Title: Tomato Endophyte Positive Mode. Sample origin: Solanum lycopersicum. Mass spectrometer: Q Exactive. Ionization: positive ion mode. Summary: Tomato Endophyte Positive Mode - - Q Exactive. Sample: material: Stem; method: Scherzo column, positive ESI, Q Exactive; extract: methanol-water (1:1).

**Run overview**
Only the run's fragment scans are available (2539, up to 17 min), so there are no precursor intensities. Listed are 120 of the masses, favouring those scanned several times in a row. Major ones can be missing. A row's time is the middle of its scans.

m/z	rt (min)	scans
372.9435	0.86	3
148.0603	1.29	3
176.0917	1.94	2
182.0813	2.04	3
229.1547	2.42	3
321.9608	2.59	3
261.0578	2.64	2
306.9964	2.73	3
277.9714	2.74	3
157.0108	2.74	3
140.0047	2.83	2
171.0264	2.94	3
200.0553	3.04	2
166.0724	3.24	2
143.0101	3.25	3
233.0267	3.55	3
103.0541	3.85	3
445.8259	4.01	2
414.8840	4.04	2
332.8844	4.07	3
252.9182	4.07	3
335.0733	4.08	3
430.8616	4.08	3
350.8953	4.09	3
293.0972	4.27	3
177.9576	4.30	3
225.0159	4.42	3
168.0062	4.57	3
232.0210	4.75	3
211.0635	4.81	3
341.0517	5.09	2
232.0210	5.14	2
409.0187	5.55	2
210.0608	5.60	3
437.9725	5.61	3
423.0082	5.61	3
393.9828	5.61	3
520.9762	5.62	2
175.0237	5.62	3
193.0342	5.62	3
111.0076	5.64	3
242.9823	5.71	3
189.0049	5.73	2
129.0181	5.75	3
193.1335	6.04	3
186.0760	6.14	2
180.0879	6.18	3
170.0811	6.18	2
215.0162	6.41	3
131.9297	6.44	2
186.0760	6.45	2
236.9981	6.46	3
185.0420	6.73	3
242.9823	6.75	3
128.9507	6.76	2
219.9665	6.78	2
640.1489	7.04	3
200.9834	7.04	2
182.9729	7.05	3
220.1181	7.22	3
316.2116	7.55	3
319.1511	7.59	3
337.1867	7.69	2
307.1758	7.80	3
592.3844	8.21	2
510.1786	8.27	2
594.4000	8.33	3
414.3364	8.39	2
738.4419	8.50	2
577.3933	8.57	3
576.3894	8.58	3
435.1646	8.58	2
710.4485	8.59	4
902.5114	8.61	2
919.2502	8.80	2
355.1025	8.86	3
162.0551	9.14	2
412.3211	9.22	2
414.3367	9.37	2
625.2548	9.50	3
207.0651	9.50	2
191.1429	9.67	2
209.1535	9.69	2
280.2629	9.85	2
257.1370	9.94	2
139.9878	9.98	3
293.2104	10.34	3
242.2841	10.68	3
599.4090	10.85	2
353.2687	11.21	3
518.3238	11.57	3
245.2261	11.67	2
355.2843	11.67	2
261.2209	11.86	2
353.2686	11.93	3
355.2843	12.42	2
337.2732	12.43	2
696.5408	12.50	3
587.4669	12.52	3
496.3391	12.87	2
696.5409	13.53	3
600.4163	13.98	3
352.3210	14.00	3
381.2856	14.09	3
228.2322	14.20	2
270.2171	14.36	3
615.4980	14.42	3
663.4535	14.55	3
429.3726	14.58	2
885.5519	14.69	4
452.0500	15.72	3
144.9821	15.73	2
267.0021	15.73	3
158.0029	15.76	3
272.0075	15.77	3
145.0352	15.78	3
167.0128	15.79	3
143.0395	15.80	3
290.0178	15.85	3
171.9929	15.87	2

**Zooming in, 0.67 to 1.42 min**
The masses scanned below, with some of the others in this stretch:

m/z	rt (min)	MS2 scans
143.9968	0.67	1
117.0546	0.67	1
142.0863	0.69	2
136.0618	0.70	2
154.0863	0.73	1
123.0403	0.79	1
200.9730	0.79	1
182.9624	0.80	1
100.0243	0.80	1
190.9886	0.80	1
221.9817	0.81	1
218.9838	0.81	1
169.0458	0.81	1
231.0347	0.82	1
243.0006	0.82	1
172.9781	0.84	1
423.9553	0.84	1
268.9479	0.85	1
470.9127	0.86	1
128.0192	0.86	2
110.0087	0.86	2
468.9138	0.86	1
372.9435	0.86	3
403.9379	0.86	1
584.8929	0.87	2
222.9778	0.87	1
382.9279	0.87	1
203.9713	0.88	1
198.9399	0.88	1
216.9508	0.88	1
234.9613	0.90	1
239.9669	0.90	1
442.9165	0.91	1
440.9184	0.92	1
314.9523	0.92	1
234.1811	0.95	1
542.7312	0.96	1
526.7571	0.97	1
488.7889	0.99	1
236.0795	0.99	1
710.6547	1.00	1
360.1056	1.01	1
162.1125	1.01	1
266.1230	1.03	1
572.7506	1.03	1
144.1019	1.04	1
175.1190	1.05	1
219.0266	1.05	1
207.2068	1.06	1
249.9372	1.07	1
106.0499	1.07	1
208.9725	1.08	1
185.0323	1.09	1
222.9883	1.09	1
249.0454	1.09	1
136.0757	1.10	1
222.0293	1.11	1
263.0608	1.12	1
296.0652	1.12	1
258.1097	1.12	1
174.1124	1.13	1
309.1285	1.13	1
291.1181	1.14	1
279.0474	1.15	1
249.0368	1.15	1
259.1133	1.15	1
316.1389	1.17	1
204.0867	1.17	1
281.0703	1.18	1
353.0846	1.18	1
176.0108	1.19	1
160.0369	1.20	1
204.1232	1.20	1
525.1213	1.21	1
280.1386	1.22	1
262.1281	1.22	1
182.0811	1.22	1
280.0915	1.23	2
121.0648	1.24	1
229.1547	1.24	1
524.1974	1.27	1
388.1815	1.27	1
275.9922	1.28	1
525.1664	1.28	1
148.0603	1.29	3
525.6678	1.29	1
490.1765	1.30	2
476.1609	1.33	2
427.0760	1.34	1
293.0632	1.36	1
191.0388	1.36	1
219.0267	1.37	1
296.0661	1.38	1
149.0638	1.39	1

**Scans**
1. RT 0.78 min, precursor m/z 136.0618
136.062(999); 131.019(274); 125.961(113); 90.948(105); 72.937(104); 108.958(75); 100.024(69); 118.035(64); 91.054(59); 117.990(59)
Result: Ion formula probably C5H6N5+.

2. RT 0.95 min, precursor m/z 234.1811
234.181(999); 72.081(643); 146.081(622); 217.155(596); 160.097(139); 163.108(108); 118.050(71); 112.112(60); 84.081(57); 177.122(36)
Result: Level 3: related to the [M+H]+ ion of 3-hydroxypropionyl spermidine, NCCCNCCCCNC(=O)CCO, with +O (+15.9949 Da). That gives C10H23N3O3 ([M+H]+). Reads as an extra oxygen (hydroxylated or oxidized form). Treat the relationship as a lead only.
Peaks:
- 72.081 = C4H10N+
- 84.081 = C5H10N+
- 112.112 = C7H14N+
- 118.050 = C4H8NO3+
- 146.081 = C6H12NO3+
- 160.097 = C7H14NO3+
- 163.108 = C6H15N2O3+
- 177.122 = C7H17N2O3+
- 217.155 = C10H21N2O3+
- 234.181 = precursor

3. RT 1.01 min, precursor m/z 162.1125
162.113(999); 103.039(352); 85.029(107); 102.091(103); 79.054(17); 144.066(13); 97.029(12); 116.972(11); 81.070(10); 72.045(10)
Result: The ion is C7H16NO3+.
Peaks:
- 79.054 = C6H7+
- 85.029 = C4H5O2+
- 102.091 = C5H12NO+
- 103.039 = C4H7O3+
- 162.113 = precursor

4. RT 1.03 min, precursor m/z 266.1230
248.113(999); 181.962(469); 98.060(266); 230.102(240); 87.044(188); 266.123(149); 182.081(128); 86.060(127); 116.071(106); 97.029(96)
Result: Likely formula C10H19NO7 ([M+H]+, ion C10H20NO7+). Class: Carboxylic acids and derivatives.
Peaks:
- 86.060 = C4H8NO+
- 87.044 = C4H7O2+
- 97.029 = C5H5O2+
- 98.060 = C5H8NO+
- 116.071 = C5H10NO2+
- 182.081 = C9H12NO3+
- 230.102 = C10H16NO5+
- 248.113 = C10H18NO6+
- 266.123 = precursor
Structure candidates for C10H19NO7 [M+H]+, most likely first:
- 1-[(3-carboxypropyl)amino]-1-deoxy-fructofuranose, O=C(O)CCCNCC1(O)OC(CO)C(O)C1O: 30%
- O=C(O)CCCNCC1(O)OCC(O)C(O)C1O: 9%
- O=C(O)CCCNC1C(O)OC(CO)C(O)C1O: 6%
- O=C(O)CCCNCC(=O)C(O)C(O)C(O)CO: 4%
- O=C(O)CCCNCC1OC(O)(CO)C(O)C1O: 3%
- none of these: 48%

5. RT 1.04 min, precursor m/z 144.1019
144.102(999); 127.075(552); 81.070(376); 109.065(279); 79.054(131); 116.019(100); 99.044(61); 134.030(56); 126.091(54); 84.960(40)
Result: The ion is C7H14NO2+.
Peaks:
- 79.054 = C6H7+
- 81.070 = C6H9+
- 99.044 = C5H7O2+
- 109.065 = C7H9O+
- 126.091 = C7H12NO+
- 127.075 = C7H11O2+
- 144.102 = precursor

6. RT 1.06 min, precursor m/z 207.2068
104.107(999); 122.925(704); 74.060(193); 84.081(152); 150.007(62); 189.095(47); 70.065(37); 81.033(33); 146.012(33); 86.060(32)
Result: Ion formula probably C10H27N2O2+.
Peaks:
- 74.060 = C3H8NO+
- 84.081 = C5H10N+
- 104.107 = C5H14NO+

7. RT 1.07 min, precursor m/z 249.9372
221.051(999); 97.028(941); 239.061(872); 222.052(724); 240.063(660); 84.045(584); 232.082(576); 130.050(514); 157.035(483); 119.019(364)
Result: Reads as inorganic or metal-containing ion. This scan alone may not settle the call.

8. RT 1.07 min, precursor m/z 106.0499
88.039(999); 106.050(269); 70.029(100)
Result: [M+H]+ of C3H7NO3, probably SERINE, NC(CO)C(=O)O. Class: Carboxylic acids and derivatives.
Peaks:
- 70.029 = C3H4NO+
- 88.039 = C3H6NO2+
- 106.050 = precursor
Structure candidates for C3H7NO3 [M+H]+, most likely first:
- SERINE, NC(CO)C(=O)O: 75%
- none of these: 25%

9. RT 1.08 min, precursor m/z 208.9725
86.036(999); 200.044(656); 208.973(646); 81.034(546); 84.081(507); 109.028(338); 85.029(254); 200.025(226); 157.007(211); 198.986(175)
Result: Reads as inorganic or metal-containing ion. This scan alone may not settle the call.

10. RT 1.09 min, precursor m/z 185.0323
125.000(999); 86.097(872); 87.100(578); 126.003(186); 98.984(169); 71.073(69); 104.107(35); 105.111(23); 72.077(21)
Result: Ion formula probably C5H10KN2O3+. Another ion of the same compound would help confirm this.

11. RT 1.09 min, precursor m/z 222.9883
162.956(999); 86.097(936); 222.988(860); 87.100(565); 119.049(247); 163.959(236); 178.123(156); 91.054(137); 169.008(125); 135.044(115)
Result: No annotation.

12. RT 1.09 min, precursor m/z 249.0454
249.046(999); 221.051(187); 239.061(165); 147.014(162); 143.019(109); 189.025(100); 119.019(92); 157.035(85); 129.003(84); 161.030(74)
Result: Losses from the precursor: CO to 221.051, C2H4O2 to 189.025.

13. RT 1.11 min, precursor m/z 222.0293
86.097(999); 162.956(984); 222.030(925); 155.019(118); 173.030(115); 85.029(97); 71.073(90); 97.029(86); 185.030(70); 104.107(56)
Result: [M+K]+ of C5H14NO4P, probably Phosphocholine, C[N+](C)(C)CCOP(=O)([O-])O. This scan alone may not settle the call.
Peaks:
- 86.097 = C5H12N+
- 104.107 = C5H14NO+ choline
- 162.956 = C2H5KO4P+
- 222.030 = precursor
Structure candidates for C5H14NO4P [M+K]+, most likely first:
- Phosphocholine, C[N+](C)(C)CCOP(=O)([O-])O: 86%
- none of these: 14%

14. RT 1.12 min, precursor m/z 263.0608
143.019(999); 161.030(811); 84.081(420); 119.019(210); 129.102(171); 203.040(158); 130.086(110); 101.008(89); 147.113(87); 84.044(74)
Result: Losses from the precursor: C2H4O2 to 203.040. Small ions: 84.044 C4H6NO+.

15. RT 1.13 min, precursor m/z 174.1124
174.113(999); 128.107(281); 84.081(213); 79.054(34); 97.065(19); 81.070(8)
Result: Likely formula C8H15NO3 ([M+H]+, ion C8H16NO3+).
Peaks:
- 79.054 = C6H7+
- 84.081 = C5H10N+
- 97.065 = C6H9O+
- 128.107 = C7H14NO+
- 174.113 = precursor

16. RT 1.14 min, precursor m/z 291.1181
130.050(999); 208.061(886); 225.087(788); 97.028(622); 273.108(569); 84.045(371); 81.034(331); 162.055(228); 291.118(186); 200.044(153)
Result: Likely formula C11H18N2O7 ([M+H]+, ion C11H19N2O7+). Class: Carboxylic acids and derivatives.
Peaks:
- 81.034 = C5H5O+
- 84.045 = C4H6NO+
- 97.028 = C5H5O2+
- 130.050 = C5H8NO3+
- 162.055 = C9H8NO2+
- 208.061 = C10H10NO4+
- 225.087 = C10H13N2O4+
- 273.108 = C11H17N2O6+
- 291.118 = precursor
Structure candidates, most likely first:
- Chrysopine, NC(=O)CCC1NCC2(OCC(O)C(O)C2O)OC1=O as [M+H]+: 25%
- NC(=O)CCC(NCC(=O)C(O)C(O)C(O)CO)C(=O)O as [M+H-H2O]+: 21%
- none of these: 54%

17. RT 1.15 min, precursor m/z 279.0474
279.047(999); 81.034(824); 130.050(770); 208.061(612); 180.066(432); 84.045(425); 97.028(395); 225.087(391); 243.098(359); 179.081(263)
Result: Ion formula probably C11H12NaO7+. Another ion of the same compound would help confirm this. Some main peaks are unassigned, so the spectrum may be mixed.

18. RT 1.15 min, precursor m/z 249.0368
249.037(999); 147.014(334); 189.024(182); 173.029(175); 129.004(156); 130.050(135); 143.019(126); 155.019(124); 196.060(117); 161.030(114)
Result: Ion formula probably C10H10NaO6+. Another ion of the same compound would help confirm this. Some main peaks are unassigned, so the spectrum may be mixed.

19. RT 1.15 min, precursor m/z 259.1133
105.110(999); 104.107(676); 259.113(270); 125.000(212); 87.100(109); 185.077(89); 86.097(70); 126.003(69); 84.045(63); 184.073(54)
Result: The ion is C8H21NO6P+. The selected precursor is its M+1 isotope peak.

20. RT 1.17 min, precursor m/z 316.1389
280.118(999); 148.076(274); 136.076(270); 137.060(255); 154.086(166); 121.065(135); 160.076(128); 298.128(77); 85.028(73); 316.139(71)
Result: Likely formula C14H21NO7 ([M+H]+, ion C14H22NO7+).
Peaks:
- 85.028 = C4H5O2+
- 121.065 = C8H9O+
- 136.076 = C8H10NO+
- 137.060 = C8H9O2+
- 148.076 = C9H10NO+
- 154.086 = C8H12NO2+
- 160.076 = C10H10NO+
- 280.118 = C14H18NO5+
- 298.128 = C14H20NO6+
- 316.139 = precursor
Structure candidates for C14H21NO7 [M+H]+, most likely first:
- Oc1ccc(C(O)CNCC2(O)OCC(O)C(O)C2O)cc1 (in silico): 6%
- OCC1OC(O)(CNCC(O)c2ccc(O)cc2)C(O)C1O (in silico): 5%
- none of these: 89%

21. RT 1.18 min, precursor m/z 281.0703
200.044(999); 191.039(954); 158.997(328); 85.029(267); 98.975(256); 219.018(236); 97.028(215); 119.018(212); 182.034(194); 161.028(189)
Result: Probably not a sample metabolite as such: calcium adduct ion, CaC12H17O5+.

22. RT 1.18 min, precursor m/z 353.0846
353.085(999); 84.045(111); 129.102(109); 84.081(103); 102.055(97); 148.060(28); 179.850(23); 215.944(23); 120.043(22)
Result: Small ions: 129.102 C6H13N2O+, 102.055 C4H8NO2+, 84.081 C5H10N+, 84.045 C4H6NO+. Possible markers: 84.081 (lysine or pipecolate immonium), 84.045 (glutamate or glutamine fragment). Ranked ion formulas (unconfirmed): C12H13N6O7+ 0.15.

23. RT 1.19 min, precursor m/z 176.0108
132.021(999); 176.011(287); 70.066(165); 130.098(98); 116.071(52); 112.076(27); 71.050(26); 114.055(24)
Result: Ion formula probably C7H7KNO2+. Another ion of the same compound would help confirm this.
Peaks:
- 132.021 = C6H7KN+
- 176.011 = precursor

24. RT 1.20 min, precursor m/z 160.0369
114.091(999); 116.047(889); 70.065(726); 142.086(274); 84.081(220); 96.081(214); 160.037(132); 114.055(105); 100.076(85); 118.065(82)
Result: The ion is C7H7NNaO2+. This scan alone may not settle the call. Some main peaks are unassigned, so the spectrum may be mixed.

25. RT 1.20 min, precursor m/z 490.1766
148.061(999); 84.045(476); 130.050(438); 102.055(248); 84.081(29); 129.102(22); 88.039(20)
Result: Probably not a sample metabolite as such: magnesium adduct ion, MgC17H30N4O11+.

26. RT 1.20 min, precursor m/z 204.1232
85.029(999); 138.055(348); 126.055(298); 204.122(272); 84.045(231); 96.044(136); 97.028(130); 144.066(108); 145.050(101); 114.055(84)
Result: [M]+ of C9H18NO4; a weak lead is Acetylcarnitine, CC(=O)OC(CC(=O)O)C[N+](C)(C)C or something close to it. Class: Fatty Acyls.
Peaks:
- 84.045 = C4H6NO+
- 85.029 = C4H5O2+
- 96.044 = C5H6NO+
- 97.028 = C5H5O2+
- 114.055 = C5H8NO2+
- 126.055 = C6H8NO2+
- 138.055 = C7H8NO2+
- 144.066 = C6H10NO3+
- 145.050 = C6H9O4+
- 204.122 = precursor

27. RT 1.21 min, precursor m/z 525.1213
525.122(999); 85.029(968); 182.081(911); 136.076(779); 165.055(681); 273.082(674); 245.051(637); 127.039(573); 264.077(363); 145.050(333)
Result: Small ions: 145.050 C6H9O4+, 136.076 C8H10NO+, 127.039 C6H7O3+, 85.029 C4H5O2+. Possible markers: 136.076 (tyrosine immonium).

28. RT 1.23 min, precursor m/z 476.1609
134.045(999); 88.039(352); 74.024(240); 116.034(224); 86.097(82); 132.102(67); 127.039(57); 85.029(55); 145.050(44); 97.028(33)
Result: Small ions: 132.102 C6H14NO2+, 127.039 C6H7O3+, 116.034 C4H6NO3+, 88.039 C3H6NO2+, 86.097 C5H12N+, 85.029 C4H5O2+, 74.024 C2H4NO2+.

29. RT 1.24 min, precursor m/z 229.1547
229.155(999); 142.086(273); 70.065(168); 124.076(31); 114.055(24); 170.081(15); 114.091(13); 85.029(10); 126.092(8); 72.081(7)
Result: [M]+ of C11H21N2O3; best candidate, uncertain: Tmap, CC(C(=O)N1CCCC1C(=O)[O-])[N+](C)(C)C. Class: Carboxylic acids and derivatives.
Peaks:
- 70.065 = C4H8N+
- 114.055 = C5H8NO2+
- 114.091 = C6H12NO+
- 124.076 = C7H10NO+
- 142.086 = C7H12NO2+
- 170.081 = C8H12NO3+
- 229.155 = precursor
Structure candidates for C11H20N2O3 [M]+, most likely first:
- Tmap, CC(C(=O)N1CCCC1C(=O)[O-])[N+](C)(C)C: 69%
- none of these: 31%

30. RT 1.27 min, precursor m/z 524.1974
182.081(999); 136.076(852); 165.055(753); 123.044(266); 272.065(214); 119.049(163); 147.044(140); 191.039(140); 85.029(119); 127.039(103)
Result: Small ions: 136.076 C8H10NO+, 127.039 C6H7O3+, 123.044 C7H7O2+, 85.029 C4H5O2+. Possible markers: 136.076 (tyrosine immonium).

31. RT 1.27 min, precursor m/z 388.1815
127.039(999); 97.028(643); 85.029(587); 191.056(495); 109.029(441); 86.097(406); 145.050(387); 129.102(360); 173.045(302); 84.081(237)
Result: The ion is C14H30NO11+.
Peaks:
- 85.029 = C4H5O2+
- 97.028 = C5H5O2+
- 109.029 = C6H5O2+
- 127.039 = C6H7O3+
- 145.050 = C6H9O4+
- 173.045 = C7H9O5+
- 191.056 = C7H11O6+

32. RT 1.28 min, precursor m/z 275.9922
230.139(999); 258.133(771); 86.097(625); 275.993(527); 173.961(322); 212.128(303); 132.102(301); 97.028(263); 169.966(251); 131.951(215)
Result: Reads as inorganic or metal-containing ion. This scan alone may not settle the call.

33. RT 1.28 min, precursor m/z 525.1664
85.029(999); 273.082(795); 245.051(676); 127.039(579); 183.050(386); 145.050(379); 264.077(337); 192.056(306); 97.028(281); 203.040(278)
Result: Small ions: 145.050 C6H9O4+, 127.039 C6H7O3+, 97.028 C5H5O2+, 85.029 C4H5O2+. Ranked ion formulas (unconfirmed): C25H30N2NaO7S+ 0.16.

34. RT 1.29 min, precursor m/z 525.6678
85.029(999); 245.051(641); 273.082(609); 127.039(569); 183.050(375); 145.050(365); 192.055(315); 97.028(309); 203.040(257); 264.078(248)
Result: Small ions: 145.050 C6H9O4+, 127.039 C6H7O3+, 97.028 C5H5O2+, 85.029 C4H5O2+.

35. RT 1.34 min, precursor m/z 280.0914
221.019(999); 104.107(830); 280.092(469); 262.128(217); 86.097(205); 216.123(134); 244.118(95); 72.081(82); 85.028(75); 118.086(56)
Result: [M+Na]+ of C8H20NO6P; best candidate, uncertain: Glycero-3-phosphocholine, C[N+](C)(C)CCOP(=O)([O-])OCC(O)CO. Class: Glycerophospholipids.
Peaks:
- 72.081 = C4H10N+
- 85.028 = C4H5O2+
- 86.097 = C5H12N+
- 104.107 = C5H14NO+
- 118.086 = C5H12NO2+
- 221.019 = C5H11NaO6P+
- 280.092 = precursor
Structure candidates for C8H20NO6P [M+Na]+, most likely first:
- Glycero-3-phosphocholine, C[N+](C)(C)CCOP(=O)([O-])OCC(O)CO: 65%
- beta-glycerylphosphocholine, C[N+](C)(C)CCOP(=O)([O-])OC(CO)CO: 8%
- none of these: 27%

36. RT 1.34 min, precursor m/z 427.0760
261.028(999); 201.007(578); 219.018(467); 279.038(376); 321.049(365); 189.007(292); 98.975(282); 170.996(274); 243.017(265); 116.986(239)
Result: Ranked ion formulas (unconfirmed): C16H21NaO10P+ 0.32; C11H25O13P2+ 0.17; C12H19N4O11S+ 0.11.

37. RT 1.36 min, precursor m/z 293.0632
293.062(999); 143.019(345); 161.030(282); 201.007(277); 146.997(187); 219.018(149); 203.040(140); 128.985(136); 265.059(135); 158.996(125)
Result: Ion formula probably C12H14NaO7+. Another ion of the same compound would help confirm this. Some main peaks are unassigned, so the spectrum may be mixed.

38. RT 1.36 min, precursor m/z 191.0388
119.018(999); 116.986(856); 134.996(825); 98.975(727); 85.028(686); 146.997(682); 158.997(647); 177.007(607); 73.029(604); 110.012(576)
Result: Small ions: 85.028 C4H5O2+, 73.029 C3H5O2+.

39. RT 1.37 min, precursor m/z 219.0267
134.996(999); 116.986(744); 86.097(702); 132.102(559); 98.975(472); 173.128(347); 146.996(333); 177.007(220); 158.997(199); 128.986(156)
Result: No confident match or formula.

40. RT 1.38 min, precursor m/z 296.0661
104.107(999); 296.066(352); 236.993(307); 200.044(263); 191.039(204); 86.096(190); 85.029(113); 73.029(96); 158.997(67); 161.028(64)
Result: [M+K]+ of C8H20NO6P, probably Glycero-3-phosphocholine, C[N+](C)(C)CCOP(=O)([O-])OCC(O)CO. Class: Glycerophospholipids. Another ion of the same compound would help confirm this.
Peaks:
- 73.029 = C3H5O2+
- 85.029 = C4H5O2+
- 86.096 = C5H12N+
- 104.107 = C5H14NO+ choline
- 236.993 = C5H11KO6P+
- 296.066 = precursor

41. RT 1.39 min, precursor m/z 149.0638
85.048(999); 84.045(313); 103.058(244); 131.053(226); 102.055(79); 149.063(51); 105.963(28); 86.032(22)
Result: The ion is C5H10NO4+. The selected precursor is its M+1 isotope peak.

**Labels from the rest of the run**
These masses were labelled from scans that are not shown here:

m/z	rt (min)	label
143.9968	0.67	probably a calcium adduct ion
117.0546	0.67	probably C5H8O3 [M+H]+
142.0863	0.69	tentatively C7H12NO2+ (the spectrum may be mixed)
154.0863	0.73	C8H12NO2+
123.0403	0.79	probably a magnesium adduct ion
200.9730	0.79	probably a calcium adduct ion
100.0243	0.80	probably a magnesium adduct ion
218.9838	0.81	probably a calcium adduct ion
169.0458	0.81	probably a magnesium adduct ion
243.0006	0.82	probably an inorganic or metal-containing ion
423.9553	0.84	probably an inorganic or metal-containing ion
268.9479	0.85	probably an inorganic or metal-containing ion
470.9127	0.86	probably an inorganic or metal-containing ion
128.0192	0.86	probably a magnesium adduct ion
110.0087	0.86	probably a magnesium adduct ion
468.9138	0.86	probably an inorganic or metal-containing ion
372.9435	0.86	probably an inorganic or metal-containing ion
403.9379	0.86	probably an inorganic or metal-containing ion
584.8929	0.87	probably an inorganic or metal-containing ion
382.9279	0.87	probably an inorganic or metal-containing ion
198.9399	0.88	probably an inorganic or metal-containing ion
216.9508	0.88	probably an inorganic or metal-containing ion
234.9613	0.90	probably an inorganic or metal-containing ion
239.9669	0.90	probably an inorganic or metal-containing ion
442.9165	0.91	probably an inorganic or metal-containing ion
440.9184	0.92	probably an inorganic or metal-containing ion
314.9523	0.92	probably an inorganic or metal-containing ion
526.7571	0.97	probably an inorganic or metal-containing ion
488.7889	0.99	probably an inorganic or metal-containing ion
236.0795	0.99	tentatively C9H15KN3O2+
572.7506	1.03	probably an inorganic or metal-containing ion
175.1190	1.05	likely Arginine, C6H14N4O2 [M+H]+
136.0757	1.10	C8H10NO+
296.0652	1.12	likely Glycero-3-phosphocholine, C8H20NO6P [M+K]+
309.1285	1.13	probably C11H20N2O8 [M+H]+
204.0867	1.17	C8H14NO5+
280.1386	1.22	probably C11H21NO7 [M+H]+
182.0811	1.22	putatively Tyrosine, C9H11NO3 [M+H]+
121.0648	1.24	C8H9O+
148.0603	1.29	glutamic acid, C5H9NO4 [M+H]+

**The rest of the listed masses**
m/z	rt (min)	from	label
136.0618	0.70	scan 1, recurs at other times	tentatively C5H6N5+ (perhaps background, or a peak's tail)
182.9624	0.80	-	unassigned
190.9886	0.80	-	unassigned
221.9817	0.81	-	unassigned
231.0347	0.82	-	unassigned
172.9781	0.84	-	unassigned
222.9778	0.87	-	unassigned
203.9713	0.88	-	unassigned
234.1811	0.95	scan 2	probably C10H23N3O3 [M+H]+
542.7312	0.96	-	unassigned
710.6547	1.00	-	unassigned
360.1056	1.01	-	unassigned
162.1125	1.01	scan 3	C7H16NO3+
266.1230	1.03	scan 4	probably C10H19NO7 [M+H]+
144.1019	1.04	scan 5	C7H14NO2+
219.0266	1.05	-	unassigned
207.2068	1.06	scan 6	tentatively C10H27N2O2+
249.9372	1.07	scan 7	probably an inorganic or metal-containing ion
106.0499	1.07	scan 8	likely SERINE, C3H7NO3 [M+H]+
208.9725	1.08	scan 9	probably an inorganic or metal-containing ion
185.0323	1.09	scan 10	tentatively C5H10KN2O3+
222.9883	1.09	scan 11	unassigned
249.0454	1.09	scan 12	unassigned
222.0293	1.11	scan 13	likely Phosphocholine, C5H14NO4P [M+K]+
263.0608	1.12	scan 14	unassigned
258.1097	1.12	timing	probably [M+H]+ of the molecule that gives 296.0652 (likely Glycero-3-phosphocholine)
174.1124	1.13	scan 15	probably C8H15NO3 [M+H]+
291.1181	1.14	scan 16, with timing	probably [M+H-H2O]+ of the molecule that gives 309.1285 (C11H20N2O8)
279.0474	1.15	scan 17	tentatively C11H12NaO7+ (the spectrum may be mixed)
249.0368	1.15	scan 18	tentatively C10H10NaO6+ (the spectrum may be mixed)
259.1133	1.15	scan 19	perhaps an isotope peak of C8H21NO6P+
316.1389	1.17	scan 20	probably C14H21NO7 [M+H]+
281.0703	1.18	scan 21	probably a calcium adduct ion
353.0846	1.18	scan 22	unassigned
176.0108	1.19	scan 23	tentatively C7H7KNO2+
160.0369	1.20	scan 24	probably C7H7NNaO2+ (the spectrum may be mixed)
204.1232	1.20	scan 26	tentatively Acetylcarnitine or an isomer, C9H18NO4 [M]+
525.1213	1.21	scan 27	unassigned
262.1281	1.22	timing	probably [M+H-H2O]+ of the molecule that gives 280.1386 (C11H21NO7)
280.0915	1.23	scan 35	tentatively Glycero-3-phosphocholine, C8H20NO6P [M+Na]+
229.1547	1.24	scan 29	tentatively Tmap, C11H21N2O3 [M]+
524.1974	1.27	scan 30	unassigned
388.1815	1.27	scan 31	C14H30NO11+
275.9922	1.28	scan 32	probably an inorganic or metal-containing ion
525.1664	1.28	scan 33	unassigned
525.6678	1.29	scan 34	unassigned
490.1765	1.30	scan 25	probably a magnesium adduct ion
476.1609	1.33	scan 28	unassigned
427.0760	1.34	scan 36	unassigned
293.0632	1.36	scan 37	tentatively C12H14NaO7+ (the spectrum may be mixed)
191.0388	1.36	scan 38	unassigned
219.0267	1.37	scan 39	unassigned
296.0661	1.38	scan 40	likely Glycero-3-phosphocholine, C8H20NO6P [M+K]+
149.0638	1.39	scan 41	perhaps an isotope peak of C5H10NO4+

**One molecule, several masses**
- At 1.12 min, 2 masses probably come from one molecule, likely Glycero-3-phosphocholine (C8H20NO6P): 296.0652 [M+K]+ and 258.1097 [M+H]+.
- At 1.13 min, 2 masses probably come from one molecule, C11H20N2O8: 309.1285 [M+H]+ and 291.1181 [M+H-H2O]+.
- At 1.22 min, 2 masses probably come from one molecule, C11H21NO7: 280.1386 [M+H]+ and 262.1281 [M+H-H2O]+.